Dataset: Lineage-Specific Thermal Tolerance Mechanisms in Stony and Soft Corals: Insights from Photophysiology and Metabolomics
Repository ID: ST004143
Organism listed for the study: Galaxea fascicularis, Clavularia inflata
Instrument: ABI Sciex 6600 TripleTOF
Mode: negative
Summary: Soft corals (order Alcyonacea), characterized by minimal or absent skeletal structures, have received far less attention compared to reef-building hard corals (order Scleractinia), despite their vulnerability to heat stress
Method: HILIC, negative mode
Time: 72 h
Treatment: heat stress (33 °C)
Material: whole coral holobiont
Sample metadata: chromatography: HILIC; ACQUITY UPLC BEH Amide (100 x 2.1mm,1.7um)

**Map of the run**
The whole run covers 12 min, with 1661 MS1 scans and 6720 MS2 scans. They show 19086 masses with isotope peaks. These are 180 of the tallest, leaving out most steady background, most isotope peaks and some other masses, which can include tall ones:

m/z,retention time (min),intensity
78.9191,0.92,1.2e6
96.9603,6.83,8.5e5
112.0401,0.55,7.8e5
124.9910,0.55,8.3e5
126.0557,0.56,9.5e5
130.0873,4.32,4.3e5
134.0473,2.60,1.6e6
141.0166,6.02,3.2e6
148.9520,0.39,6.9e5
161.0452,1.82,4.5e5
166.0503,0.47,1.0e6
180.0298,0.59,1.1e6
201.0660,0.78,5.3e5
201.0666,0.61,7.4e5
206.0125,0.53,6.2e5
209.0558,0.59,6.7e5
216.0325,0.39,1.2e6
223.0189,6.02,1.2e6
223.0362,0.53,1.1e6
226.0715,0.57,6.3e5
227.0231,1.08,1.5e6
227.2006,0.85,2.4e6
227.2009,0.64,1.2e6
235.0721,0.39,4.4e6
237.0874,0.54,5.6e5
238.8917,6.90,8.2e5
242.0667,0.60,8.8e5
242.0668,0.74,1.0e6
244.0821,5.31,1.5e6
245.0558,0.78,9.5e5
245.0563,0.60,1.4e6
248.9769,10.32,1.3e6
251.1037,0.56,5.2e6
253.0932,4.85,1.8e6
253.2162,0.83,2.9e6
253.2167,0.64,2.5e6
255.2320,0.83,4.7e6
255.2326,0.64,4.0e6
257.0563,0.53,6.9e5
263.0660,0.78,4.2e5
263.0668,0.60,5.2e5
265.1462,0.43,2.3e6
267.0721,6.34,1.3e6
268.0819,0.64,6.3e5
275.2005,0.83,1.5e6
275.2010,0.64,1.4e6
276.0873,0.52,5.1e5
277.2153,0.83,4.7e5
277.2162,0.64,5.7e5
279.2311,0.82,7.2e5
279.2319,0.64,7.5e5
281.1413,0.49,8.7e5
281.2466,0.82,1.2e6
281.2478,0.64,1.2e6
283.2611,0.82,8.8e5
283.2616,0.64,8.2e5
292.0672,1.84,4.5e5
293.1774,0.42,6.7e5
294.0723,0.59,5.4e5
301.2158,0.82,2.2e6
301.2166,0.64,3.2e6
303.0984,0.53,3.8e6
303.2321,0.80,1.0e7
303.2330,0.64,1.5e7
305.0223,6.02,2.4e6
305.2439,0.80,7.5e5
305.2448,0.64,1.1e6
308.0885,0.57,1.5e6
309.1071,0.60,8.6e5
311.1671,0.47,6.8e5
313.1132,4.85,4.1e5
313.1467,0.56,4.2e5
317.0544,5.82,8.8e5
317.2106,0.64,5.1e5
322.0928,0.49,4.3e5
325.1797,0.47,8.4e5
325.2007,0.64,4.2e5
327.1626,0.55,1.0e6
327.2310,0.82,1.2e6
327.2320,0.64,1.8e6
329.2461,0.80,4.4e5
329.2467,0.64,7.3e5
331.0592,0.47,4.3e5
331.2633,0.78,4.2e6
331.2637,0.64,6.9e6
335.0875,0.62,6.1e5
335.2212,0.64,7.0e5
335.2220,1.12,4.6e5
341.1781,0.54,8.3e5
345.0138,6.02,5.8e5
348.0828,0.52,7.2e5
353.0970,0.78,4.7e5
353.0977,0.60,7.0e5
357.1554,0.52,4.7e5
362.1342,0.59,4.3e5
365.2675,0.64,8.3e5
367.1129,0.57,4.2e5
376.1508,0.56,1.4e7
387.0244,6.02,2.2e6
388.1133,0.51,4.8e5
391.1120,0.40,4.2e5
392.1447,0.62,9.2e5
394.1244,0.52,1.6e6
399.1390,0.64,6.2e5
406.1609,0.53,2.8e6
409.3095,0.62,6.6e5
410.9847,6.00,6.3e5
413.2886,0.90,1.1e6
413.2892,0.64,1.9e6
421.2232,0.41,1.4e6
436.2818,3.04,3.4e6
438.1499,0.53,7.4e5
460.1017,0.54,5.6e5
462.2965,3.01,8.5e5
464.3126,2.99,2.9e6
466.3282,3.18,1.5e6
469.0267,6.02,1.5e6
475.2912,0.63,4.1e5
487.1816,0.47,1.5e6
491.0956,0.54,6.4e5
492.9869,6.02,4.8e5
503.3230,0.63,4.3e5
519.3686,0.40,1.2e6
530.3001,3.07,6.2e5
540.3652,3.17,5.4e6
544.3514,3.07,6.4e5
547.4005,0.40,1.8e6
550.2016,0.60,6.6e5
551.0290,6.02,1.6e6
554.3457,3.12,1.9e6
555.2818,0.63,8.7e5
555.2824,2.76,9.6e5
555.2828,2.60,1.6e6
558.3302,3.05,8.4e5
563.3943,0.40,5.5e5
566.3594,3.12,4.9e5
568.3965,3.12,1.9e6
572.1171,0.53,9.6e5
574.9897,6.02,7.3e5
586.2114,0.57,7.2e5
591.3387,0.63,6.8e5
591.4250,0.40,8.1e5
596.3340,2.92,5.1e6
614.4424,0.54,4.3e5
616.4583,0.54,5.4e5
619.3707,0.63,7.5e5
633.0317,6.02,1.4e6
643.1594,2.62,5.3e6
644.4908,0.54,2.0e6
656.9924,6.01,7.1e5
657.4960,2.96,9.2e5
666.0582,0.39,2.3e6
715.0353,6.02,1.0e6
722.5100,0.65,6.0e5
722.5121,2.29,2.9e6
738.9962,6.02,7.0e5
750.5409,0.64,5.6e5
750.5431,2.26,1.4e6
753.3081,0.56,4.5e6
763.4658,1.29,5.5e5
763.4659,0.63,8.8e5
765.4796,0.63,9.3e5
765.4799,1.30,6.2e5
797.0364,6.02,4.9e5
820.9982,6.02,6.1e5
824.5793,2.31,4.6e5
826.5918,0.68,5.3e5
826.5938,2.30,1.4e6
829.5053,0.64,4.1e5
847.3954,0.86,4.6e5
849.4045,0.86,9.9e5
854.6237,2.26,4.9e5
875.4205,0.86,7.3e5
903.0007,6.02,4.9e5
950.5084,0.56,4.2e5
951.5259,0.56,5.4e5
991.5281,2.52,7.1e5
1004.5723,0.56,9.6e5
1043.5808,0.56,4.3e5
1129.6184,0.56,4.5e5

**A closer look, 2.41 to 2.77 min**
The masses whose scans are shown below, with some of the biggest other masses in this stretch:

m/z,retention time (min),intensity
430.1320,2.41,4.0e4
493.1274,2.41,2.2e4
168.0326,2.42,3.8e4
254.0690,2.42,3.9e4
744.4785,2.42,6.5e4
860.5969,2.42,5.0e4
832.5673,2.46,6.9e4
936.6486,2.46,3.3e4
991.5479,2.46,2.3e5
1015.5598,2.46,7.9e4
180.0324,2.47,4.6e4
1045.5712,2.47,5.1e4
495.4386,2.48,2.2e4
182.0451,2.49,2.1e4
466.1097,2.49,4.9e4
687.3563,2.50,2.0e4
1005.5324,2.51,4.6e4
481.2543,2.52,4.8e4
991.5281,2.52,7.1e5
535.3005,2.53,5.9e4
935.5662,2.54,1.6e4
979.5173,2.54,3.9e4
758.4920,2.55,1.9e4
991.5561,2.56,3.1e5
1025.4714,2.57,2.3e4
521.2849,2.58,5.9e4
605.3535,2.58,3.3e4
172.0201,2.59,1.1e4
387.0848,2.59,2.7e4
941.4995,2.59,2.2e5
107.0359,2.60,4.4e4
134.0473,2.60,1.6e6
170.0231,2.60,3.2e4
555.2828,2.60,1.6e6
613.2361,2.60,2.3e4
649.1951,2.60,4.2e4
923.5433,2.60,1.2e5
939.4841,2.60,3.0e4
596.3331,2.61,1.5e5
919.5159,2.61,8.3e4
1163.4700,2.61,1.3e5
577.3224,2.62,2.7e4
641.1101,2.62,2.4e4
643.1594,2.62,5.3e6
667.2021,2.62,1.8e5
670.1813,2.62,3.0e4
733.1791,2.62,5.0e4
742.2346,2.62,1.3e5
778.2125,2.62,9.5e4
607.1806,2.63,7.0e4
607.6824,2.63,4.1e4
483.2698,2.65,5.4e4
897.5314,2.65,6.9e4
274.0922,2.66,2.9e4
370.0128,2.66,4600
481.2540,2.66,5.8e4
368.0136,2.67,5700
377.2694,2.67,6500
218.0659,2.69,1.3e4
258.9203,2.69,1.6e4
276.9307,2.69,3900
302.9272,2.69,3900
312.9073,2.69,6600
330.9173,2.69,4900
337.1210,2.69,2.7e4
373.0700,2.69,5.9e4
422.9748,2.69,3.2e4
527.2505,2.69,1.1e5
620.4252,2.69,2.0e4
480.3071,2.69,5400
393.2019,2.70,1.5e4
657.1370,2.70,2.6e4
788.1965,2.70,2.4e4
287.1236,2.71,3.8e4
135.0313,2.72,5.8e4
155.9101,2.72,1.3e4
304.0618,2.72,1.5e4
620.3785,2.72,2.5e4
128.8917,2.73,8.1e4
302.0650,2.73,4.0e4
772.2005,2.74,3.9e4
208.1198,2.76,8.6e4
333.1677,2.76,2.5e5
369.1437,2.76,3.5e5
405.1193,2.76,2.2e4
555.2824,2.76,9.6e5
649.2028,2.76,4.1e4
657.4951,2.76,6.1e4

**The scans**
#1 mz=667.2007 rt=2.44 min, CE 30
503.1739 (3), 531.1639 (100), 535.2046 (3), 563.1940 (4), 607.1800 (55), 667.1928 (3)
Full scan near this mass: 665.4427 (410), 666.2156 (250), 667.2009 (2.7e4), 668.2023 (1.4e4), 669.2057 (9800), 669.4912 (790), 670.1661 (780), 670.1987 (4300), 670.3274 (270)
Ion formula probably C34H35O14-.
Annotated peaks: 607.1800 = C32H31O12- (C2H4O2 lost); 531.1639 = C30H27O9-

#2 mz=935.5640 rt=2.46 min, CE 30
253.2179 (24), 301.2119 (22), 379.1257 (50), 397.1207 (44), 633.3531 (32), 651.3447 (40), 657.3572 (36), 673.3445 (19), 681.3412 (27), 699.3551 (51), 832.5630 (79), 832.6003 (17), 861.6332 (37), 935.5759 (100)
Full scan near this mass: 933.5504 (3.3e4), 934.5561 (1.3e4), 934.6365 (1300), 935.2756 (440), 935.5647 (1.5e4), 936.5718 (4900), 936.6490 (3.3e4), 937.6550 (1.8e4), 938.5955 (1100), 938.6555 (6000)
Probably PI 42:7, C51H85O13P, as [M-H]-. A better scan would help confirm this.
Annotated peaks: 935.5759 = C51H84O13P- precursor; 699.3551 = C35H56O12P-; 673.3445 = C37H54O9P-; 253.2179 = C16H29O2-

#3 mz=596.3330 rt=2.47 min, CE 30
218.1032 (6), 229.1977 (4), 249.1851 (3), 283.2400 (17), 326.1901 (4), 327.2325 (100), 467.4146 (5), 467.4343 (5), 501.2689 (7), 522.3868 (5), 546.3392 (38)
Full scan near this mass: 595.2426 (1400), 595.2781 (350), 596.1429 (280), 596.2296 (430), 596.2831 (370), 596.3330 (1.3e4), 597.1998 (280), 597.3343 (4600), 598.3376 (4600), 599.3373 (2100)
Tentatively LDGCC 22:6, CCC=CCC=CCC=CCC=CCC=CCC=CCCC(=O)OCC(O)COC(OCC[N+](C)(C)C)C(=O)[O-] or a related isomer (C32H51NO7, [M+Cl]-).
Annotated peaks: 327.2325 = C22H31O2-; 283.2400 = C21H31-; 229.1977 = C17H25-; 218.1032 = C9H16NO5-

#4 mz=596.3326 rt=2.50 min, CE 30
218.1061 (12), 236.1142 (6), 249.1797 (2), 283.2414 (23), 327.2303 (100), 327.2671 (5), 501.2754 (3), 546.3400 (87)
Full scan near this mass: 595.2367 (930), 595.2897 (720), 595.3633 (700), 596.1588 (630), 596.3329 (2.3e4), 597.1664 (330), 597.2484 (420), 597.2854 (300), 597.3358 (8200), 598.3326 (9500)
Tentatively LDGCC 22:6, CCC=CCC=CCC=CCC=CCC=CCC=CCCC(=O)OCC(O)COC(OCC[N+](C)(C)C)C(=O)[O-] or a related isomer (C32H51NO7, [M+Cl]-).
Annotated peaks: 327.2671 = C23H35O-; 327.2303 = C22H31O2-; 283.2414 = C21H31-; 236.1142 = C9H18NO6-

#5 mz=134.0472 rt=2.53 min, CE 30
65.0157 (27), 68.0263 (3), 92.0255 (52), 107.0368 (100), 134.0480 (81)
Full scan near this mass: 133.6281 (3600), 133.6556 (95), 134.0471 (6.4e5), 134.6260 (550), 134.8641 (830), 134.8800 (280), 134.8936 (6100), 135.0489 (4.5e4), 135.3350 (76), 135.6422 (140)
[M-H]- of C5H5N5, probably Adenine, Nc1nc[nH]c2ncnc1-2. A better scan would help confirm this.
Annotated peaks: 134.0480 = C5H4N5- precursor; 107.0368 = C4H3N4- (HCN lost); 92.0255 = C4H2N3- (CH2N2 lost); 65.0157 = C3HN2- (C2H3N3 lost)
Ranked candidates for C5H5N5 [M-H]-: Adenine, Nc1nc[nH]c2ncnc1-2 (88%); something else (12%)

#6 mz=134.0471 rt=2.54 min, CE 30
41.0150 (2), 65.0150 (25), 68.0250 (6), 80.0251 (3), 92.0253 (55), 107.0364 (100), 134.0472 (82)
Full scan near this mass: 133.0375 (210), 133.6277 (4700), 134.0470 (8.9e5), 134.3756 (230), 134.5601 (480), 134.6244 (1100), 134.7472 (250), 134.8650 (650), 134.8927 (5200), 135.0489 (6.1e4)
[M-H]- of C5H5N5, probably Adenine, Nc1nc[nH]c2ncnc1-2. A better scan would help confirm this.
Annotated peaks: 134.0472 = C5H4N5- precursor; 107.0364 = C4H3N4- (HCN lost); 92.0253 = C4H2N3- (CH2N2 lost); 65.0150 = C3HN2- (C2H3N3 lost)
Ranked candidates for C5H5N5 [M-H]-: Adenine, Nc1nc[nH]c2ncnc1-2 (88%); something else (12%)

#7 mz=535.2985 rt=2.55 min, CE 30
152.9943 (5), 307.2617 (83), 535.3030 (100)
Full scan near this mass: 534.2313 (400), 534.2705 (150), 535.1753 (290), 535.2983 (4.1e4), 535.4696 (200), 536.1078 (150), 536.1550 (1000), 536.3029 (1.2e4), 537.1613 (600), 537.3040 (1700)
Tentatively the lipid LPG 20:2 (C26H49O9P, [M-H]-). A better scan would help confirm this.
Annotated peaks: 535.3030 = C26H48O9P- precursor; 307.2617 = C20H35O2-; 152.9943 = C3H6O5P-

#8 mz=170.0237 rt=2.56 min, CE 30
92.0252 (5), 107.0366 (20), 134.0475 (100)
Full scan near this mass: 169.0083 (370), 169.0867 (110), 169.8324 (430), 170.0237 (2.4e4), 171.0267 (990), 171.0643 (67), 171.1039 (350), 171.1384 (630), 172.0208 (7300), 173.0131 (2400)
Elutes with scan 5, and together they fit one molecule, C5H5N5, as [M-H]- there and [M+Cl]- here. Tentatively Adenine, Nc1nc[nH]c2ncnc1-2 (C5H5N5, [M+Cl]-).
Annotated peaks: 134.0475 = C5H4N5- (HCl lost); 107.0366 = C4H3N4- (CH2ClN lost); 92.0252 = C4H2N3- (CH3ClN2 lost)
Ranked candidates: Adenine, Nc1nc[nH]c2ncnc1-2 as [M+Cl]- (52%); 6-chloro-6,7-dihydro-3H-purin-2-amine, NC1=NC(Cl)c2[nH]cnc2N1 as [M-H]- (12%); 2-Aminopurine, Nc1ncc2[nH]cnc2n1 as [M+Cl]- (7%); something else (29%)

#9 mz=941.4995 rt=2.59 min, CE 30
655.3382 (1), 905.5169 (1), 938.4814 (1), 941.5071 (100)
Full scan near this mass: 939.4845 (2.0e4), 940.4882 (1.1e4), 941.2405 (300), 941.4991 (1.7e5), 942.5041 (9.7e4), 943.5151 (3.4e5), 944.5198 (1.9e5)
Tentatively the lipid PI 40:8 (C49H79O13P, [M+Cl]-). This ion alone may not settle the call.
Annotated peaks: 905.5169 = C49H78O13P- (HCl lost)

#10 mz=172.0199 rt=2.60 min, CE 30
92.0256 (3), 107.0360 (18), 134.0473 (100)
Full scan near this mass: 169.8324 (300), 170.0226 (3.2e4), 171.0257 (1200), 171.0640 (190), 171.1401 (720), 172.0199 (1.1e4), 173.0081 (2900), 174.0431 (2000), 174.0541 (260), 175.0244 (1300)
Ion formula probably C5H5ClN5-. The selected precursor is its M+2 isotope peak.

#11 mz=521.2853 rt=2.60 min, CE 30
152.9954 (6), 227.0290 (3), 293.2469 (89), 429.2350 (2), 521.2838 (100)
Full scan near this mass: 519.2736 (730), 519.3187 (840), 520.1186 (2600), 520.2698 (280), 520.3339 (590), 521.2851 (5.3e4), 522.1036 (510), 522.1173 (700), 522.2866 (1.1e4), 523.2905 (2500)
Likely formula C25H47O9P ([M-H]-, ion C25H46O9P-). Class: Glycerophospholipids.
Annotated peaks: 521.2838 = C25H46O9P- precursor; 293.2469 = C19H33O2-; 152.9954 = C3H6O5P-

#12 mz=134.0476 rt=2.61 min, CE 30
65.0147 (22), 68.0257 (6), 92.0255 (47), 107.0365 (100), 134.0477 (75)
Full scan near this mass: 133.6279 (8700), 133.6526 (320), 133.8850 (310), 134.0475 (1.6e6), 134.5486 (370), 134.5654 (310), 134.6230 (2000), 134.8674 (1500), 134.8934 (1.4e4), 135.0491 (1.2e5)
[M-H]- of C5H5N5, probably Adenine, Nc1nc[nH]c2ncnc1-2. A better scan would help confirm this.
Annotated peaks: 134.0477 = C5H4N5- precursor; 107.0365 = C4H3N4- (HCN lost); 92.0255 = C4H2N3- (CH2N2 lost); 65.0147 = C3HN2- (C2H3N3 lost)
Ranked candidates for C5H5N5 [M-H]-: Adenine, Nc1nc[nH]c2ncnc1-2 (86%); something else (14%)

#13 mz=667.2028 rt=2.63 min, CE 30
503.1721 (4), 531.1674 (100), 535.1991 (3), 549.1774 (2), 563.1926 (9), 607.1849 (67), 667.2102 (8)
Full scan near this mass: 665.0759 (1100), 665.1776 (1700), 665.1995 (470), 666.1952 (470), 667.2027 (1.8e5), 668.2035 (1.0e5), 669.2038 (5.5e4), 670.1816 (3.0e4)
Ion formula probably C34H35O14-.
Annotated peaks: 667.2102 = C34H35O14- precursor; 607.1849 = C32H31O12- (C2H4O2 lost); 563.1926 = C31H31O10-

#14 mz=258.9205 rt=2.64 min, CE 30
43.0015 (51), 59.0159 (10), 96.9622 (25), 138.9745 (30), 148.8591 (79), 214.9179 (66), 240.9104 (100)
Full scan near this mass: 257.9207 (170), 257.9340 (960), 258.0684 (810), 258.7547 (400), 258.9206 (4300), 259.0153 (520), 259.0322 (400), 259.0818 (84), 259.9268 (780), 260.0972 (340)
Likely inorganic or metal-containing ion.

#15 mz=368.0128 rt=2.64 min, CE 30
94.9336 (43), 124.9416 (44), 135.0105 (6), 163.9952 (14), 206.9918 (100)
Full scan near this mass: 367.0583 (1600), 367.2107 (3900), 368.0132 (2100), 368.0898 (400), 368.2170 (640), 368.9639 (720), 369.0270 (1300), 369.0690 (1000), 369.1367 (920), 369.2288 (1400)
Likely inorganic or metal-containing ion. A better scan would help confirm this.

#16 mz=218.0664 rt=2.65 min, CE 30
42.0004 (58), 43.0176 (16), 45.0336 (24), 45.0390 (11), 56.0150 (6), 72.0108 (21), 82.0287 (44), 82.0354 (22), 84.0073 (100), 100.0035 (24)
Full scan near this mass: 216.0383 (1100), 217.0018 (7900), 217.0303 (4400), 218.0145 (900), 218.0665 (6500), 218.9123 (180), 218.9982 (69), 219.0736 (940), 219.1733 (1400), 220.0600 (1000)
Likely formula C8H13NO6 ([M-H]-, ion C8H12NO6-). Class: Carboxylic acids and derivatives.
Annotated peaks: 100.0035 = C3H2NO3-; 84.0073 = C3H2NO2-; 82.0287 = C4H4NO-; 72.0108 = C2H2NO2-; 56.0150 = C2H2NO-; 45.0336 = C2H5O-; 43.0176 = C2H3O-; 42.0004 = CNO-
Ranked candidates for C8H13NO6 [M-H]-: CCOC(=O)C(=O)NC(C(=O)O)C(C)O (in silico) (19%); something else (81%)

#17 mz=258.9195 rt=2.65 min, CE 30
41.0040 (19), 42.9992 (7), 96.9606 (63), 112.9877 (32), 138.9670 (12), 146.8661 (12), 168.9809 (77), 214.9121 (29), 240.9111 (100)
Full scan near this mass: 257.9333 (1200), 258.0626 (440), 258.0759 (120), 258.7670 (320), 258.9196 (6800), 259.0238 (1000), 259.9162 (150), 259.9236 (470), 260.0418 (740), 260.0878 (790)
Likely inorganic or metal-containing ion.

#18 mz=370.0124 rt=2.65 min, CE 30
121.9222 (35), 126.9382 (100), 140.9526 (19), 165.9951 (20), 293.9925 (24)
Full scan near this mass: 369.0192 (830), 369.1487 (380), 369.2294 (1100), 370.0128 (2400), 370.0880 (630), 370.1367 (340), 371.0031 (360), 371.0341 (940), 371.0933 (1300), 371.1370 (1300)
Likely inorganic or metal-containing ion. A better scan would help confirm this.

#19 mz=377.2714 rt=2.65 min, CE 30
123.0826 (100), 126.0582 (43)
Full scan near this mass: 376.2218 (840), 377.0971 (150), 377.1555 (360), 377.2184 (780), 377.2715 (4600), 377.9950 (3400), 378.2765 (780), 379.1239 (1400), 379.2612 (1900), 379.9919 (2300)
Ion formula probably C23H37O4-. A better scan would help confirm this.
Annotated peaks: 123.0826 = C8H11O-

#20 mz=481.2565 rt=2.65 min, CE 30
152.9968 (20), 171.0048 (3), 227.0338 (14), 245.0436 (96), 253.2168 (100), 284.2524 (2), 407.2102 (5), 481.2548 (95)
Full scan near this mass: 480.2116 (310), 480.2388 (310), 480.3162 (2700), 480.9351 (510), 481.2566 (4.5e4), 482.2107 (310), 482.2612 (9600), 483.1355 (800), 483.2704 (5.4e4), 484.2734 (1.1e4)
Tentatively the lipid LPG 16:1 (C22H43O9P, [M-H]-).
Annotated peaks: 481.2548 = C22H42O9P- precursor; 253.2168 = C16H29O2-; 152.9968 = C3H6O5P-

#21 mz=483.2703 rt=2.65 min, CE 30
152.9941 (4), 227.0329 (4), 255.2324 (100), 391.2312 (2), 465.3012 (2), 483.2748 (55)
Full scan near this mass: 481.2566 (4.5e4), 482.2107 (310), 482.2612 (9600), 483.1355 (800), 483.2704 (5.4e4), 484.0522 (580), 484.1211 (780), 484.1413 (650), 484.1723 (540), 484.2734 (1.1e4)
Tentatively the lipid LPG 16:0 (C22H45O9P, [M-H]-).
Annotated peaks: 483.2748 = C22H44O9P- precursor; 255.2324 = C16H31O2-; 152.9941 = C3H6O5P-

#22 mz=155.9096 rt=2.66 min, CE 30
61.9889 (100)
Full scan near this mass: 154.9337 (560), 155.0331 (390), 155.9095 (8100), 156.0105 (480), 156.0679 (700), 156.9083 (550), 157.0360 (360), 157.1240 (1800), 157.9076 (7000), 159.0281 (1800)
Likely inorganic or metal-containing ion. A better scan would help confirm this.

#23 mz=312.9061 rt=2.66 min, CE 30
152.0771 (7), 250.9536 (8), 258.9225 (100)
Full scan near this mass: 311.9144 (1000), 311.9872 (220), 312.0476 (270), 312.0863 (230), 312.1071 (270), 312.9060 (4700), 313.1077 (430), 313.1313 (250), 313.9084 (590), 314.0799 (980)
Likely inorganic or metal-containing ion. A better scan would help confirm this.

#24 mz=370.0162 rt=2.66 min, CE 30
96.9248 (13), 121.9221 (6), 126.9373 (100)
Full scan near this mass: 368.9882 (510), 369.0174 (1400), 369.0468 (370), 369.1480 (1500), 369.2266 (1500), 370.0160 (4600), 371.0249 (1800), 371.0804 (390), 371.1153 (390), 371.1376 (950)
Likely inorganic or metal-containing ion.

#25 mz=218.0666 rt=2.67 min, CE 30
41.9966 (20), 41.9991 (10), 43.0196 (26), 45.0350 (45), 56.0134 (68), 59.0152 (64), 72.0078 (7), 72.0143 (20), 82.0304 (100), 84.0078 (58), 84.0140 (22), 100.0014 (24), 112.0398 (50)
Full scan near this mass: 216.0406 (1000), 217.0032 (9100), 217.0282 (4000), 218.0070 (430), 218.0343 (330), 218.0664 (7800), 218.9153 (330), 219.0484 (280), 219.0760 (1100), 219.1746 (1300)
Likely formula C8H13NO6 ([M-H]-, ion C8H12NO6-). Class: Carboxylic acids and derivatives.
Annotated peaks: 112.0398 = C5H6NO2-; 84.0078 = C3H2NO2-; 82.0304 = C4H4NO-; 72.0078 = C2H2NO2-; 59.0152 = C2H3O2-; 56.0134 = C2H2NO-; 45.0350 = C2H5O-; 43.0196 = C2H3O-; 41.9991 = CNO-
Ranked candidates for C8H13NO6 [M-H]-: CCOC(=O)C(=O)NC(C(=O)O)C(C)O (in silico) (19%); something else (81%)

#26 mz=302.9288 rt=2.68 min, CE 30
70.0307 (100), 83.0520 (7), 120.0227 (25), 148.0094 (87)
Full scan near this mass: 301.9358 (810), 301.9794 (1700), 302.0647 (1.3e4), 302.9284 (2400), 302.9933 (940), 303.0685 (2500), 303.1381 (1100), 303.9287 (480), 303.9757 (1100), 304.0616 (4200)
Likely inorganic or metal-containing ion. A better scan would help confirm this. The spectrum may be mixed.

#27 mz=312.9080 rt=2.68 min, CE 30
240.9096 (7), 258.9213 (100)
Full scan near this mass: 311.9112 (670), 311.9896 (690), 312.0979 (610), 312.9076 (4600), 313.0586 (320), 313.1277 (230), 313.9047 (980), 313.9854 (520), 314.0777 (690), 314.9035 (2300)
Likely inorganic or metal-containing ion. A better scan would help confirm this.

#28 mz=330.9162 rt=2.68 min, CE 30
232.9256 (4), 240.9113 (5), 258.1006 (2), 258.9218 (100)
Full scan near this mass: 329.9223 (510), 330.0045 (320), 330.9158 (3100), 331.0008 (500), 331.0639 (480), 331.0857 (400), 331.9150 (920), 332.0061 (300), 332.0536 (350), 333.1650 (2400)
Likely metal adduct ion.

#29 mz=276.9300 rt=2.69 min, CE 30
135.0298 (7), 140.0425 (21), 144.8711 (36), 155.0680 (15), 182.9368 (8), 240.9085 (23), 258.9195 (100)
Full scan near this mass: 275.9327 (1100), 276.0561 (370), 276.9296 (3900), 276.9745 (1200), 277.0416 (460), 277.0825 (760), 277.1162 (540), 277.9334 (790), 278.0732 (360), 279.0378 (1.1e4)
Likely inorganic or metal-containing ion.

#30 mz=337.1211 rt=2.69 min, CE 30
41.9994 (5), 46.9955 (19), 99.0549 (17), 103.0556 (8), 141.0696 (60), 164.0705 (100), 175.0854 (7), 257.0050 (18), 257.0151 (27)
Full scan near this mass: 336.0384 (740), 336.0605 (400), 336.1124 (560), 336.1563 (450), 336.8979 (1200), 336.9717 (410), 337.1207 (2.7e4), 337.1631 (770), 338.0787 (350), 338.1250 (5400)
Likely formula C16H22N2O4S ([M-H]-, ion C16H21N2O4S-). A better scan would help confirm this.
Annotated peaks: 164.0705 = C9H10NO2-; 141.0696 = C11H9-; 103.0556 = C8H7-; 99.0549 = C4H7N2O-; 46.9955 = CH3S-; 41.9994 = CNO-
Ranked candidates for C16H22N2O4S [M-H]-: N-acetyl-methionyl-phenylalanine, CSCCC(NC(C)=O)C(=O)NC(Cc1ccccc1)C(=O)O (33%); CSCCCC(NC=O)C(=O)NC(Cc1ccccc1)C(=O)O (in silico) (4%); something else (63%)

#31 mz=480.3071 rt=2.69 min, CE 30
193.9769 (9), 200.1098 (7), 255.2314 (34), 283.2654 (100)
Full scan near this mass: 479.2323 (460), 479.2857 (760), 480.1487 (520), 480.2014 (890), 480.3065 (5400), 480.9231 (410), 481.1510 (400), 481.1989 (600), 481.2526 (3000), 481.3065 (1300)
Probably LPE 18:0, C23H48NO7P, as [M-H]-.
Annotated peaks: 283.2654 = C18H35O2-; 255.2314 = C16H31O2-; 200.1098 = C13H14NO-

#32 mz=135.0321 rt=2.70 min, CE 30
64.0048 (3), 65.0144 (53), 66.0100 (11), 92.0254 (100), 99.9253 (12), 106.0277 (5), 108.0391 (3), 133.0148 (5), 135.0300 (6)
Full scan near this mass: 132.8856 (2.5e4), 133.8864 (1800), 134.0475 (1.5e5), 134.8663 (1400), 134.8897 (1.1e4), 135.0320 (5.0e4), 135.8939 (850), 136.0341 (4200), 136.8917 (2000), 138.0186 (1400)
Likely formula C5H4N4O ([M-H]-, ion C5H3N4O-). Class: Imidazopyrimidines. A better scan would help confirm this.
Annotated peaks: 135.0300 = C5H3N4O- precursor; 92.0254 = C4H2N3- (HNCO lost); 65.0144 = C3HN2- (C2H2N2O lost)
Ranked candidates for C5H4N4O [M-H]-: Hypoxanthine, Oc1ncnc2nc[nH]c12 (23%); Allopurinol, Oc1ncnc2n[nH]cc12 (14%); 2-Hydroxypurine, O=c1ncc2[nH]cnc2[nH]1 (4%); something else (59%)

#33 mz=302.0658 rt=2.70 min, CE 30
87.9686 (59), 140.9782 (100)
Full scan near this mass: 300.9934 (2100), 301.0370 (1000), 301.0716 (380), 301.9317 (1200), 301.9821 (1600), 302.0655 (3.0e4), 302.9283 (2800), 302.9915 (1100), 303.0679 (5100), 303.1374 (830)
Ion formula C10H13ClN5O4-; adduct and structure open. This ion alone may not settle the call. Much of the strong signal is not assigned to this ion.

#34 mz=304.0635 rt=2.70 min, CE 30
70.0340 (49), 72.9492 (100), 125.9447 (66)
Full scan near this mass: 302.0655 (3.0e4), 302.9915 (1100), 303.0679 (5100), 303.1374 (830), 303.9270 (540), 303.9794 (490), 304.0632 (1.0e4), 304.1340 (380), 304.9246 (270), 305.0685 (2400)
Likely inorganic or metal-containing ion. A better scan would help confirm this.

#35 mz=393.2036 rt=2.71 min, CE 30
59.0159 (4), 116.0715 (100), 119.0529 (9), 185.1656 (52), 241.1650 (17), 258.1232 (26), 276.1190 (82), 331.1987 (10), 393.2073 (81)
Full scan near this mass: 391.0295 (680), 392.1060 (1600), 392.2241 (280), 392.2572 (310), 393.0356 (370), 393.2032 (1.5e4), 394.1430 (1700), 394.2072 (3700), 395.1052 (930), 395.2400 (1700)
Likely formula C20H30N2O6 ([M-H]-, ion C20H29N2O6-). Class: Carboxylic acids and derivatives.
Annotated peaks: 393.2073 = C20H29N2O6- precursor; 185.1656 = C10H21N2O-; 116.0715 = C5H10NO2-

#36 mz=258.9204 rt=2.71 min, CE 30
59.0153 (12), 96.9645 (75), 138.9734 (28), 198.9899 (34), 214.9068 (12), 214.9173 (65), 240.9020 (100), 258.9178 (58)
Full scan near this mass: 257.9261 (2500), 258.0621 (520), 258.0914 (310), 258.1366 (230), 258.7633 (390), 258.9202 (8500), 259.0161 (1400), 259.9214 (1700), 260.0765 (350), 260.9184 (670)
Likely inorganic or metal-containing ion. A better scan would help confirm this.

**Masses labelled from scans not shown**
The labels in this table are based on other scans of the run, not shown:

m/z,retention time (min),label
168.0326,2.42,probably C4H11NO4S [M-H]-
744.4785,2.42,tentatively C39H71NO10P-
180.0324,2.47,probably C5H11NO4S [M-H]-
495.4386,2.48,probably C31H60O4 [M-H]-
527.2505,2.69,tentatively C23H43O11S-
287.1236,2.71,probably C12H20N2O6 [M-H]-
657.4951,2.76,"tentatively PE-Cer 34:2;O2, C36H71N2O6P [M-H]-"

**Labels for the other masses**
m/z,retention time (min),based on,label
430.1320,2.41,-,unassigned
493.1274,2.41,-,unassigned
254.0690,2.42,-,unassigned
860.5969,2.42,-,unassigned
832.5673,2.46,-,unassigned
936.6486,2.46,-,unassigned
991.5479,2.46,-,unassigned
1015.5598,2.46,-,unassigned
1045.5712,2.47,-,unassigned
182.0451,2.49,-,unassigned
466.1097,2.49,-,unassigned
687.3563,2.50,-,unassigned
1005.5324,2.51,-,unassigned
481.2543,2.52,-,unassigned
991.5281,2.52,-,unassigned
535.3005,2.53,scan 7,"tentatively LPG 20:2, C26H49O9P [M-H]-"
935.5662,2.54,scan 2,"likely PI 42:7, C51H85O13P [M-H]-"
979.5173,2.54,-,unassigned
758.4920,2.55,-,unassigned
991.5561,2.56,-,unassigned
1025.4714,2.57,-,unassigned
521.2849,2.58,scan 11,probably C25H47O9P [M-H]-
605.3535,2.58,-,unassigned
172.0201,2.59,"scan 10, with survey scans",probably an isotope peak of 170.0231
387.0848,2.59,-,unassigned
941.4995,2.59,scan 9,"tentatively PI 40:8, C49H79O13P [M+Cl]-"
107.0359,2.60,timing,probably an in-source fragment of the molecule that gives 134.0473 (likely Adenine)
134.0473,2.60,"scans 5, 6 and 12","likely Adenine, C5H5N5 [M-H]-"
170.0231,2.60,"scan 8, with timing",probably [M+Cl]- of the molecule that gives 134.0473 (likely Adenine)
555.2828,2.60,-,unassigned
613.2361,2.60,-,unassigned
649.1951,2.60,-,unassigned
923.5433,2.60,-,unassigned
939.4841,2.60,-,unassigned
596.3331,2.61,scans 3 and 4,"tentatively LDGCC 22:6 or an isomer, C32H51NO7 [M+Cl]-"
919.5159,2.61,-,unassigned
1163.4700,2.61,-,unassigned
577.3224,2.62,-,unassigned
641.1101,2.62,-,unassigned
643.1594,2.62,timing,probably [M+Cl]- of the molecule that gives 667.2021 (tentatively C32H32O12)
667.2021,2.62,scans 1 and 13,"tentatively C34H35O14-, which with 607.1806, 643.1594 and 670.1813 fits [M+CH3COO]- of C32H32O12"
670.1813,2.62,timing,probably [M+NO3]- of the molecule that gives 667.2021 (tentatively C32H32O12)
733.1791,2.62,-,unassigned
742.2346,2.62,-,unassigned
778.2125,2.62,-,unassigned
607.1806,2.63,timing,probably [M-H]- of the molecule that gives 667.2021 (tentatively C32H32O12)
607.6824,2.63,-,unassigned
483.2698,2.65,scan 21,"tentatively LPG 16:0, C22H45O9P [M-H]-"
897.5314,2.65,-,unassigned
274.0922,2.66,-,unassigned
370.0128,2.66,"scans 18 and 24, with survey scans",probably an isotope peak of 368.0136
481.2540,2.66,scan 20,"tentatively LPG 16:1, C22H43O9P [M-H]-"
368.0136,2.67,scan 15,probably an inorganic or metal-containing ion
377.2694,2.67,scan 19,tentatively C23H37O4-
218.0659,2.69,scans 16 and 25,probably C8H13NO6 [M-H]-
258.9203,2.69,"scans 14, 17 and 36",probably an inorganic or metal-containing ion
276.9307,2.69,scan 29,probably an inorganic or metal-containing ion
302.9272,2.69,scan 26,probably an inorganic or metal-containing ion
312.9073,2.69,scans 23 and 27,probably an inorganic or metal-containing ion
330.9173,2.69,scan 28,probably a metal adduct ion
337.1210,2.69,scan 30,probably C16H22N2O4S [M-H]-
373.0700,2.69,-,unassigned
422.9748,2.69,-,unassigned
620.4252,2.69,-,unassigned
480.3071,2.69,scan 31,"likely LPE 18:0, C23H48NO7P [M-H]-"
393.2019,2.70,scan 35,probably C20H30N2O6 [M-H]-
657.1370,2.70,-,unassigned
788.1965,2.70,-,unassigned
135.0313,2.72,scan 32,probably C5H4N4O [M-H]-
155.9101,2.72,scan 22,probably an inorganic or metal-containing ion
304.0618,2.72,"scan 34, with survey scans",probably an isotope peak of 302.0650
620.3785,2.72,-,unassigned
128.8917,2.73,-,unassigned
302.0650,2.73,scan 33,probably C10H13ClN5O4- (the spectrum may be mixed)
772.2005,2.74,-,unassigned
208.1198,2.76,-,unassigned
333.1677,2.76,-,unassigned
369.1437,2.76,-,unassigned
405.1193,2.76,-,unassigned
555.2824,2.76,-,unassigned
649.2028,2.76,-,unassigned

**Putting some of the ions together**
- At 2.60 min, 3 masses probably come from one molecule, likely Adenine (C5H5N5): 134.0473 [M-H]-, 170.0231 [M+Cl]- and 107.0359 fragment.
- At 2.62 min, 4 masses probably come from one molecule, C32H32O12: 667.2021 [M+CH3COO]-, 607.1806 [M-H]-, 643.1594 [M+Cl]- and 670.1813 [M+NO3]-.